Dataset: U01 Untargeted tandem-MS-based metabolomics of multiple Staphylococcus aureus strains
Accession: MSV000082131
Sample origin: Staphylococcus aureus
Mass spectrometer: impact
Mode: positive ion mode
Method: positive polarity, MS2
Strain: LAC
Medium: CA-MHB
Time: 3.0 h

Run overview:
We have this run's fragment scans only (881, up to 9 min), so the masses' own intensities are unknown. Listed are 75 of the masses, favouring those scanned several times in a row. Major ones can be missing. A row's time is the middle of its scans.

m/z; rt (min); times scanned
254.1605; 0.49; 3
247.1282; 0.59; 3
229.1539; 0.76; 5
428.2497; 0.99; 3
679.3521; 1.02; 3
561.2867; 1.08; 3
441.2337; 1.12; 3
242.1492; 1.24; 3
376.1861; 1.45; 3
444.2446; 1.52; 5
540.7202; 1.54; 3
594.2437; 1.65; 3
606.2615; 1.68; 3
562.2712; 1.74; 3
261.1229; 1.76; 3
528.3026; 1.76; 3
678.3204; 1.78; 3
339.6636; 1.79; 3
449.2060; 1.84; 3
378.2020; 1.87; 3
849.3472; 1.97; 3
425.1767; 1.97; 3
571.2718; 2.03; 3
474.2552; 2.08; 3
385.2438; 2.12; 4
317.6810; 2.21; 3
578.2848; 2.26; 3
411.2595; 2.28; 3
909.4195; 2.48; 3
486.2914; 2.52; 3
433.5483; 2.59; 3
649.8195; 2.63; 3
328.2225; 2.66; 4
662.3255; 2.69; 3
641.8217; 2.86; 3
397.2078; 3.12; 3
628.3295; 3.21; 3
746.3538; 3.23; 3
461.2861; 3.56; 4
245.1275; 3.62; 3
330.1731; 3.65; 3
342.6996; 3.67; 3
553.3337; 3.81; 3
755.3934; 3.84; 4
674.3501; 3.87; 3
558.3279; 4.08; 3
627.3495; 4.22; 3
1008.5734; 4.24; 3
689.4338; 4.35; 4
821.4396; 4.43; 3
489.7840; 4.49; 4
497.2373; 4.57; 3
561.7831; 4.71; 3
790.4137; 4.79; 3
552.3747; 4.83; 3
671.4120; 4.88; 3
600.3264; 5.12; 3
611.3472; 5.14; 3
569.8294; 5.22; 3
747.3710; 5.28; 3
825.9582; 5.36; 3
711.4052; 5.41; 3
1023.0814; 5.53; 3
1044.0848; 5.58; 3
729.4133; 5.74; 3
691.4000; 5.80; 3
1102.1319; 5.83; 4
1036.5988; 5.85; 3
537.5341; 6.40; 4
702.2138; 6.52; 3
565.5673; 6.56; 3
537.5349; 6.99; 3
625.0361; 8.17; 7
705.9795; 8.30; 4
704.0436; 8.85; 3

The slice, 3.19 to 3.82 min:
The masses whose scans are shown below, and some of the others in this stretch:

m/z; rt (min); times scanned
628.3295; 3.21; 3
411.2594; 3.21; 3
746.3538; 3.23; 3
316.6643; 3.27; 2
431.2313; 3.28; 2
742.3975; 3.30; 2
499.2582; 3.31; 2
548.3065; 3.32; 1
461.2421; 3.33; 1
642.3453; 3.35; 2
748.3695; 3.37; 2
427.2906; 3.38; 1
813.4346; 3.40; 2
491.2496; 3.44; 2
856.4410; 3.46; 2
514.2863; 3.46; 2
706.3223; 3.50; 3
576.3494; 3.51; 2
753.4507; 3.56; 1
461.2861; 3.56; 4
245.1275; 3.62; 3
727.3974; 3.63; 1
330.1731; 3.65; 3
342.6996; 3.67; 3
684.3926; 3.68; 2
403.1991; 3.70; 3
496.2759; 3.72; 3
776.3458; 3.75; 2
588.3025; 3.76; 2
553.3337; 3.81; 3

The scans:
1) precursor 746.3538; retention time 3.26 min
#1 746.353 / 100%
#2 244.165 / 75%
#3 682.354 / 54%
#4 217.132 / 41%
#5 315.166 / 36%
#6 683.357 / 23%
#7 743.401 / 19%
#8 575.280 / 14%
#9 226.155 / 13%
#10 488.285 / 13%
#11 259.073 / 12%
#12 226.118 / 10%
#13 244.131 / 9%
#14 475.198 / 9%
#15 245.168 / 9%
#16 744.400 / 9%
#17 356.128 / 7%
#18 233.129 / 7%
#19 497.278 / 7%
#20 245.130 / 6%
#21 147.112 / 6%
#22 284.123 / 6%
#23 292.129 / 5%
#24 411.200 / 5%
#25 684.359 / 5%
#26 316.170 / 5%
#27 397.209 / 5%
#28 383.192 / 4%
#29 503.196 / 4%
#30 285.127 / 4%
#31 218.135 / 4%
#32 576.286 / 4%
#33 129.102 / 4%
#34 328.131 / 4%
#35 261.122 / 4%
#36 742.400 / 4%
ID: Ion C35H52N7O9S+, likely [M+H]+ of C35H51N7O9S; structure open. Confidence 0.90. Class: Polypeptides.
Assigned peaks: 746.353 C35H52N7O9S+ (precursor) | 261.122 C14H17N2O3+ | 244.165 C11H22N3O3+ | 226.155 C11H20N3O2+ | 226.118 C10H16N3O3+ | 217.132 C13H17N2O+ | 147.112 C6H15N2O2+ | 129.102 C6H13N2O+
Structure candidates for C35H51N7O9S [M+H]+, most likely first: CS(=O)CCC(NC(=O)C1CCC(=O)N1)C(=O)N1CCCC1C(=O)NC(Cc1ccccc1)C(=O)N1CCCC1C(=O)NC(CCCCN)C(=O)O (in silico) 12% | something else 88%

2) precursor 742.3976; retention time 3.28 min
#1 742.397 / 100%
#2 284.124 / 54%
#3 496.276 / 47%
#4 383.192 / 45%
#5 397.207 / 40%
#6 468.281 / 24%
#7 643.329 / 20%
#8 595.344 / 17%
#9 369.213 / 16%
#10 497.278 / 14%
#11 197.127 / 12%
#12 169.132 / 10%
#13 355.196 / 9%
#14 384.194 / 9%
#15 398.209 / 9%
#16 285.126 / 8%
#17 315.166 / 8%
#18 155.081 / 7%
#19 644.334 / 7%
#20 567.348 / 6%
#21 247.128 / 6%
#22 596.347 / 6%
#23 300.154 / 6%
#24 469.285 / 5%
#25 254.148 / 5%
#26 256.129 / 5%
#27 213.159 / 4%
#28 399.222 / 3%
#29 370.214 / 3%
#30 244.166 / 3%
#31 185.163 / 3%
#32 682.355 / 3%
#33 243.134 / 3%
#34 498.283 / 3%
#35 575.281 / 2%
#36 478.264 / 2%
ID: Tentatively CCC(C)C(NC(=O)C(CCC(=O)O)NC(=O)CNC(=O)C1CCCN1C(=O)C(N)C(C)C)C(=O)NC(C(=O)NC(CCC(=O)O)C(=O)O)C(C)C or a related isomer (C33H55N7O12, [M+H]+). Confidence 0.62.
Assigned peaks: 742.397 C33H56N7O12+ (precursor) | 643.329 C28H47N6O11+ loss of C5H9NO | 254.148 C12H20N3O3+ | 244.166 C11H22N3O3+ | 213.159 C11H21N2O2+ | 197.127 C10H17N2O2+ | 185.163 C10H21N2O+ | 169.132 C9H17N2O+ | 155.081 C7H11N2O2+

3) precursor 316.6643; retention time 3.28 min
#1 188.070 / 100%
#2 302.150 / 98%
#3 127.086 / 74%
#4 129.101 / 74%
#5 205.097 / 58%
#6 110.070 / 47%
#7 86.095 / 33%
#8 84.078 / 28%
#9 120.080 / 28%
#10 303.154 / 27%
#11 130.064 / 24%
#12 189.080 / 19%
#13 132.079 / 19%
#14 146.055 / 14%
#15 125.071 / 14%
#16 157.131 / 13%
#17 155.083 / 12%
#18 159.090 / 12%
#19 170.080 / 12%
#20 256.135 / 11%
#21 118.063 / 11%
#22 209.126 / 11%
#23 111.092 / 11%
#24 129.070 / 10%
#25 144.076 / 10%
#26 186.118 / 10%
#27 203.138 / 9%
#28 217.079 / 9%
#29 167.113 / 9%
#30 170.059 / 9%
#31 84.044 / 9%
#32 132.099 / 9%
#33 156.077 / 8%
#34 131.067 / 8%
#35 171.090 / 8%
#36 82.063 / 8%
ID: Low-mass fragments fit 111.092 C6H11N2+, 86.095 C5H12N+, 84.044 C4H6NO+. Often a marker: 86.095 (leucine or isoleucine immonium); isomers are possible.

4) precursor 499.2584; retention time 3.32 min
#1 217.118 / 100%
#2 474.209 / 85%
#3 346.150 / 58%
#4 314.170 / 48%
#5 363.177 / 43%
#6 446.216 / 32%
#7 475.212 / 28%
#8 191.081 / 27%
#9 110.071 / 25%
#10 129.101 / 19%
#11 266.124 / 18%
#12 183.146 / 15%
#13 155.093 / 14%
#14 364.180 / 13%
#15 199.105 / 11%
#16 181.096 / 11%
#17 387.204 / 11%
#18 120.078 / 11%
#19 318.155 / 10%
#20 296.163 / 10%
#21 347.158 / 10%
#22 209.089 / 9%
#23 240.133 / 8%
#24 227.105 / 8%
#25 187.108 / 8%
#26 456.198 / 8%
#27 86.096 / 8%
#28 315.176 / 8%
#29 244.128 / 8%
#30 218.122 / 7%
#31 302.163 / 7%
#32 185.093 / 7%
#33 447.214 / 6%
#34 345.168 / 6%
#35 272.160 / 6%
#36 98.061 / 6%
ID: Low-mass fragments fit 98.061 C5H8NO+, 86.096 C5H12N+.

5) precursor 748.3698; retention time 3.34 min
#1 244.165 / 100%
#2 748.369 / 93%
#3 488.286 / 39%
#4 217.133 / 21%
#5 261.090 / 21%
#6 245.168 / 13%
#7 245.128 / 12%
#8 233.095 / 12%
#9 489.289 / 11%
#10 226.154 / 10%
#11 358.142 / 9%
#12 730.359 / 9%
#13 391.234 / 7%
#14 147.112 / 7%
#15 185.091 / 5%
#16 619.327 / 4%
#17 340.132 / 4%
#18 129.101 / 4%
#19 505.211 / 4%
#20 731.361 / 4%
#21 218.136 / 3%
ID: [M+H]+ of C35H53N7O9S; probably CSCCC(NC(=O)C(N)CCC(=O)O)C(=O)N1CCCC1C(=O)NC(Cc1ccccc1)C(=O)N1CCCC1C(=O)NC(CCCCN)C(=O)O or a near isomer. Confidence 0.77.
Assigned peaks: 748.369 C35H54N7O9S+ (precursor) | 730.359 C35H52N7O8S+ loss of H2O | 245.128 C14H17N2O2+ | 244.165 C11H22N3O3+ | 226.154 C11H20N3O2+ | 217.133 C13H17N2O+ | 185.091 C8H13N2O3+ | 147.112 C6H15N2O2+

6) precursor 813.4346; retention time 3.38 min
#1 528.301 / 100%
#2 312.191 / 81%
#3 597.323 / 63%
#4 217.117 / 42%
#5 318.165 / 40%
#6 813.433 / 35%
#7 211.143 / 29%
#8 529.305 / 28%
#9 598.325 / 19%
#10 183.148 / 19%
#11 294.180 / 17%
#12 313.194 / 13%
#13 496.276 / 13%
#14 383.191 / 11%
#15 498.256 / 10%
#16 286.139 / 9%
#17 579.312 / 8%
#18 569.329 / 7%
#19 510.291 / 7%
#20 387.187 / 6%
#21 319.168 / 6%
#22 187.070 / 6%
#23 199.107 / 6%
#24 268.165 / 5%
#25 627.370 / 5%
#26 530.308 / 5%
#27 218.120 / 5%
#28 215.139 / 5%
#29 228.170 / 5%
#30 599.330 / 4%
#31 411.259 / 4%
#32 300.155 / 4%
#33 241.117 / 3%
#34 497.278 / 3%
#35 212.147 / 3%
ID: Ion C36H61N8O13+, likely [M+H]+ of C36H60N8O13; structure open. Confidence 0.81.
Assigned peaks: 813.433 C36H61N8O13+ (precursor) | 294.180 C15H24N3O3+ | 268.165 C13H22N3O3+ | 228.170 C11H22N3O2+ | 215.139 C10H19N2O3+ | 211.143 C11H19N2O2+ | 199.107 C9H15N2O3+ | 183.148 C10H19N2O+

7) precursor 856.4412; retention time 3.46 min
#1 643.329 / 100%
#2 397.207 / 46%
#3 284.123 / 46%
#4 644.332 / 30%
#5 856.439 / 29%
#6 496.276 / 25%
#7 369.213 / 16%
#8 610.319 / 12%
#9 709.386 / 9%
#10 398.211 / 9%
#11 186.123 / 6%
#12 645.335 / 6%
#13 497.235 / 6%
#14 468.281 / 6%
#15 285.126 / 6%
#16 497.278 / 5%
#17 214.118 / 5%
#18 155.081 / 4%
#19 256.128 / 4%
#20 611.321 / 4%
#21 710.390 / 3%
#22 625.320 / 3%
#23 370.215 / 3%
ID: Ion C37H62N9O14+, likely [M+H]+ of C37H61N9O14; structure open. Confidence 0.85. Class: Carboxylic acids and derivatives.
Assigned peaks: 856.439 C37H62N9O14+ (precursor) | 214.118 C9H16N3O3+ | 186.123 C8H16N3O2+ | 155.081 C7H11N2O2+
Structure candidates for C37H61N9O14 [M+H]+, most likely first: CCC(C)C(NC(=O)C(CCC(=O)O)NC(=O)CNC(=O)C1CCCN1C(=O)C(NC(=O)C(N)CC(N)=O)C(C)C)C(=O)NC(C(=O)NC(CCC(=O)O)C(=O)O)C(C)C (in silico) 7% | CC(C)CC(NC(=O)C(CCC(=O)O)NC(=O)CNC(=O)C1CCCN1C(=O)C(NC(=O)C(N)CC(N)=O)C(C)C)C(=O)NC(C(=O)NC(CCC(=O)O)C(=O)O)C(C)C (in silico) 4% | something else 89%

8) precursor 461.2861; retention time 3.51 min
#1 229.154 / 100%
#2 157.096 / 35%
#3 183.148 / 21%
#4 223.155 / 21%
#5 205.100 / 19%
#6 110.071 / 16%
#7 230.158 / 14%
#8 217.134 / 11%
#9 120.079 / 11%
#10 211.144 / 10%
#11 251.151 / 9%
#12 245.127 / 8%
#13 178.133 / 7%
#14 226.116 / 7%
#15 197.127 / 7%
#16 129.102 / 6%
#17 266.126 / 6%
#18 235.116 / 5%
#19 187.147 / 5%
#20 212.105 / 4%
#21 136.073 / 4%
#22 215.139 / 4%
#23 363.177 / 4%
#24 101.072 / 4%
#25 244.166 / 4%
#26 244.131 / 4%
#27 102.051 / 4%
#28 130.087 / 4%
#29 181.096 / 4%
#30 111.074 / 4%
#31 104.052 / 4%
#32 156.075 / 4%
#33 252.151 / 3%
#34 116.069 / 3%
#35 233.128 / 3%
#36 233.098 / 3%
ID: Best ion formula, uncertain: C27H41O6+. The call may need more than this one scan. Much of the strong signal is not assigned to this ion.

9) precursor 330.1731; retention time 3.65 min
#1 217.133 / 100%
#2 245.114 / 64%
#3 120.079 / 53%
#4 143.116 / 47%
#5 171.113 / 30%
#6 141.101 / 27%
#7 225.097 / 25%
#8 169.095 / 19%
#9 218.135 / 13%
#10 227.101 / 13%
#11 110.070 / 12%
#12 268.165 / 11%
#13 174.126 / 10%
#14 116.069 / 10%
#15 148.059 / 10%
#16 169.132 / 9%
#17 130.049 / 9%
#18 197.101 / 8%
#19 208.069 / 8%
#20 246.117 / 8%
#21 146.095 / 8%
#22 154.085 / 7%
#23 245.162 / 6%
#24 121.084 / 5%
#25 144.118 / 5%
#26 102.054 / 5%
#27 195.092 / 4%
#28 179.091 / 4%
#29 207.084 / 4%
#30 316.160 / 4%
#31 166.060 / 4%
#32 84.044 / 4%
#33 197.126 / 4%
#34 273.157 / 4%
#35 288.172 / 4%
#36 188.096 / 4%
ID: Low-mass fragments fit 130.049 C5H8NO3+, 116.069 C5H10NO2+.

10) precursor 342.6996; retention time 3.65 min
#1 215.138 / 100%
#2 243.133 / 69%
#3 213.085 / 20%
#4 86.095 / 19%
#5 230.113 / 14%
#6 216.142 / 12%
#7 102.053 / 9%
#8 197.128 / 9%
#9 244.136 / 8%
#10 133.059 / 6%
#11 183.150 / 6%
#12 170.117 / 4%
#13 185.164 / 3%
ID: Low-mass fragments fit 102.053 C4H8NO2+, 86.095 C5H12N+. Often a marker: 86.095 (leucine or isoleucine immonium); isomers are possible.

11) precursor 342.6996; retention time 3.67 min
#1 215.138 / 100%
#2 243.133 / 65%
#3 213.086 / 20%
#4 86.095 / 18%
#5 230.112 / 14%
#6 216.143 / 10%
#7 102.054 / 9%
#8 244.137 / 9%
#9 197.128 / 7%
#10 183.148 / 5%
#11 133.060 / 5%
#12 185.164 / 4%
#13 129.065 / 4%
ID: Low-mass fragments fit 102.054 C4H8NO2+, 86.095 C5H12N+. Often a marker: 86.095 (leucine or isoleucine immonium); isomers are possible.

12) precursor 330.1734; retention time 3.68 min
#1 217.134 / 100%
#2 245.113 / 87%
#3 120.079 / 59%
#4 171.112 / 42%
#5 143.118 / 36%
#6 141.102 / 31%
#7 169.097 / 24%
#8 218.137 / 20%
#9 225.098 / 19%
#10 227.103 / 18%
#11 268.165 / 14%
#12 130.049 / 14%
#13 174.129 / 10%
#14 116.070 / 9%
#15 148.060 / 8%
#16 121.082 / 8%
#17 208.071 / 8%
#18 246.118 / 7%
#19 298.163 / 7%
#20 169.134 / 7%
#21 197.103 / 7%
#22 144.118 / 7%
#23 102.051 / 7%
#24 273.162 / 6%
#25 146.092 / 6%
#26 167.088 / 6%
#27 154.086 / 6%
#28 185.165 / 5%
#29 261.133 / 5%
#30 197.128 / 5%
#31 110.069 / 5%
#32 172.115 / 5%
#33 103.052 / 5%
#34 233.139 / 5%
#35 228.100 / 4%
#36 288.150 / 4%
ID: Low-mass fragments fit 130.049 C5H8NO3+, 116.070 C5H10NO2+.

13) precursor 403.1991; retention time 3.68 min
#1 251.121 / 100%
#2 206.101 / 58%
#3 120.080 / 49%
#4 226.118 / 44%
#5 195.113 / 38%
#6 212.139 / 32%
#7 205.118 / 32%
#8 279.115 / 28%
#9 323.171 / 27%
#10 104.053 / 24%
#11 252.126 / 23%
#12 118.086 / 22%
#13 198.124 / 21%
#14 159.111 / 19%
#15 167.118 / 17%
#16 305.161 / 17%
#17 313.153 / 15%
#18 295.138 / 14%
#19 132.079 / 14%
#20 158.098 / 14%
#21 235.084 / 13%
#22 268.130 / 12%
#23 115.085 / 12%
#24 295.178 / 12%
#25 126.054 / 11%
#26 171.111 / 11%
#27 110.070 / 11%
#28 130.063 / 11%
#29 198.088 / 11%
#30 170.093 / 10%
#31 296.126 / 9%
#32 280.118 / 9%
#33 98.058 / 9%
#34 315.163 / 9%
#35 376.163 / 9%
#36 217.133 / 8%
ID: Low-mass fragments fit 120.080 C8H10N+, 118.086 C5H12NO2+, 115.085 C5H11N2O+. Often a marker: 120.080 (phenylalanine immonium); isomers are possible.

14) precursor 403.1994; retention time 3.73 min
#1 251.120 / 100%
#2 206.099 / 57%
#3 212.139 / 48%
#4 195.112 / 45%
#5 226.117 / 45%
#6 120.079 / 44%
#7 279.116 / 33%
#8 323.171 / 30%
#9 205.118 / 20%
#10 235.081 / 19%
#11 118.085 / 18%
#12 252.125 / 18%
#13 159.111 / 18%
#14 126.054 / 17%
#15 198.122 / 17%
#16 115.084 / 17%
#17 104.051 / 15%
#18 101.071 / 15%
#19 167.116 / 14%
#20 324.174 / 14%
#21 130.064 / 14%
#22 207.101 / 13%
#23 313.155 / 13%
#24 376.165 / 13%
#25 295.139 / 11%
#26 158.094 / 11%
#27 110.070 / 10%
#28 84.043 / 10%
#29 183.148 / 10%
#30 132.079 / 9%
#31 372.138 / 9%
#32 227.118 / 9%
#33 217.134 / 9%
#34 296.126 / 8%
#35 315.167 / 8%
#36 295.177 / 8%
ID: Low-mass fragments fit 130.064 C9H8N+, 118.085 C5H12NO2+, 101.071 C4H9N2O+.

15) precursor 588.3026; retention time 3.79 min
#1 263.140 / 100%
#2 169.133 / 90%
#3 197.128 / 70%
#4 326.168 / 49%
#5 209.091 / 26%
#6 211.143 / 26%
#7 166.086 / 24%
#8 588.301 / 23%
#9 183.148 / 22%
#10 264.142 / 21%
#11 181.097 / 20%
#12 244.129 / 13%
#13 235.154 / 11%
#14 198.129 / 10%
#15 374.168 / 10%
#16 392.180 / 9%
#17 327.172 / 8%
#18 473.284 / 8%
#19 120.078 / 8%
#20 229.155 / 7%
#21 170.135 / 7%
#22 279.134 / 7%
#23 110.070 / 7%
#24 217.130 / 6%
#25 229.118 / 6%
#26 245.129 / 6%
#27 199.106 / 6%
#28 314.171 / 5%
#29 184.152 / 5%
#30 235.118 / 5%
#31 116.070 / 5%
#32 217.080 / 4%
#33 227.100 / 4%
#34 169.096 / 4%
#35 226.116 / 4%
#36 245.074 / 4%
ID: [M+H]+ of C29H41N5O8; probably CC(C)C(NC(=O)C1CCCN1)C(=O)NC(CCC(=O)O)C(=O)N1CCCC1C(=O)NC(Cc1ccccc1)C(=O)O or a near isomer. Confidence 0.77. Class: Polypeptides.
Assigned peaks: 588.301 C29H42N5O8+ (precursor) | 392.180 C19H26N3O6+ | 244.129 C10H18N3O4+ | 229.155 C11H21N2O3+ | 229.118 C10H17N2O4+ | 217.080 C8H13N2O5+ | 211.143 C11H19N2O2+ | 209.091 C10H13N2O3+ | 199.106 C9H15N2O3+ | 197.128 C10H17N2O2+ | 183.148 C10H19N2O+ | 181.097 C9H13N2O2+ | 169.133 C9H17N2O+ | 166.086 C9H12NO2+ | 116.070 C5H10NO2+ | 110.070 C5H8N3+

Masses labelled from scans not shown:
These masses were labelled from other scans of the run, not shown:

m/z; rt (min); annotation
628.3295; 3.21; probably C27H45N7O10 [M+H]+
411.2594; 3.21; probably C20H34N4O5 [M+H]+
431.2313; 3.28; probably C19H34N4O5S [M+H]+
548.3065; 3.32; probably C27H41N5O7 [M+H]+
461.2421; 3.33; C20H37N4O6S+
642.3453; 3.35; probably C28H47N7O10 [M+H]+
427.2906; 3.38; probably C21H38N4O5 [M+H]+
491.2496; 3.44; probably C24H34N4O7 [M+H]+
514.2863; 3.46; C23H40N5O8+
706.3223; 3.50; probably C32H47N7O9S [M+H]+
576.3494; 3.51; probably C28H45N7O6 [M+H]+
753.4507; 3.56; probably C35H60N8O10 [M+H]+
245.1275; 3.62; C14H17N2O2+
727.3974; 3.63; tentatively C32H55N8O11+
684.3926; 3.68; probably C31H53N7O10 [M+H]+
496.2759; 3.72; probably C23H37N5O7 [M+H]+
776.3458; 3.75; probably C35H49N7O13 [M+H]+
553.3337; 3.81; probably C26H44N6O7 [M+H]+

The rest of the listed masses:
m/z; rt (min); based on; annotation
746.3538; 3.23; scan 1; probably C35H51N7O9S [M+H]+
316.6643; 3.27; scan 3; not assigned
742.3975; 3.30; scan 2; tentatively CCC(C)C(NC(=O)C(CCC(=O)O)NC(=O)CNC(=O)C1CCCN1C(=O)C(N)C(C)C)C(=O)NC(C(=O)NC(CCC(=O)O)C(=O)O)C(C)C or an isomer, C33H55N7O12 [M+H]+
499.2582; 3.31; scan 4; not assigned
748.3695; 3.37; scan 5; likely CSCCC(NC(=O)C(N)CCC(=O)O)C(=O)N1CCCC1C(=O)NC(Cc1ccccc1)C(=O)N1CCCC1C(=O)NC(CCCCN)C(=O)O or an isomer, C35H53N7O9S [M+H]+
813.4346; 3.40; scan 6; probably C36H60N8O13 [M+H]+
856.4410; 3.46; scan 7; probably C37H61N9O14 [M+H]+
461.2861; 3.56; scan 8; tentatively C27H41O6+ (the spectrum may be mixed)
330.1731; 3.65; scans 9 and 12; not assigned
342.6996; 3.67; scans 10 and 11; not assigned
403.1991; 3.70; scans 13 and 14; not assigned
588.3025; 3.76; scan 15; likely CC(C)C(NC(=O)C1CCCN1)C(=O)NC(CCC(=O)O)C(=O)N1CCCC1C(=O)NC(Cc1ccccc1)C(=O)O or an isomer, C29H41N5O8 [M+H]+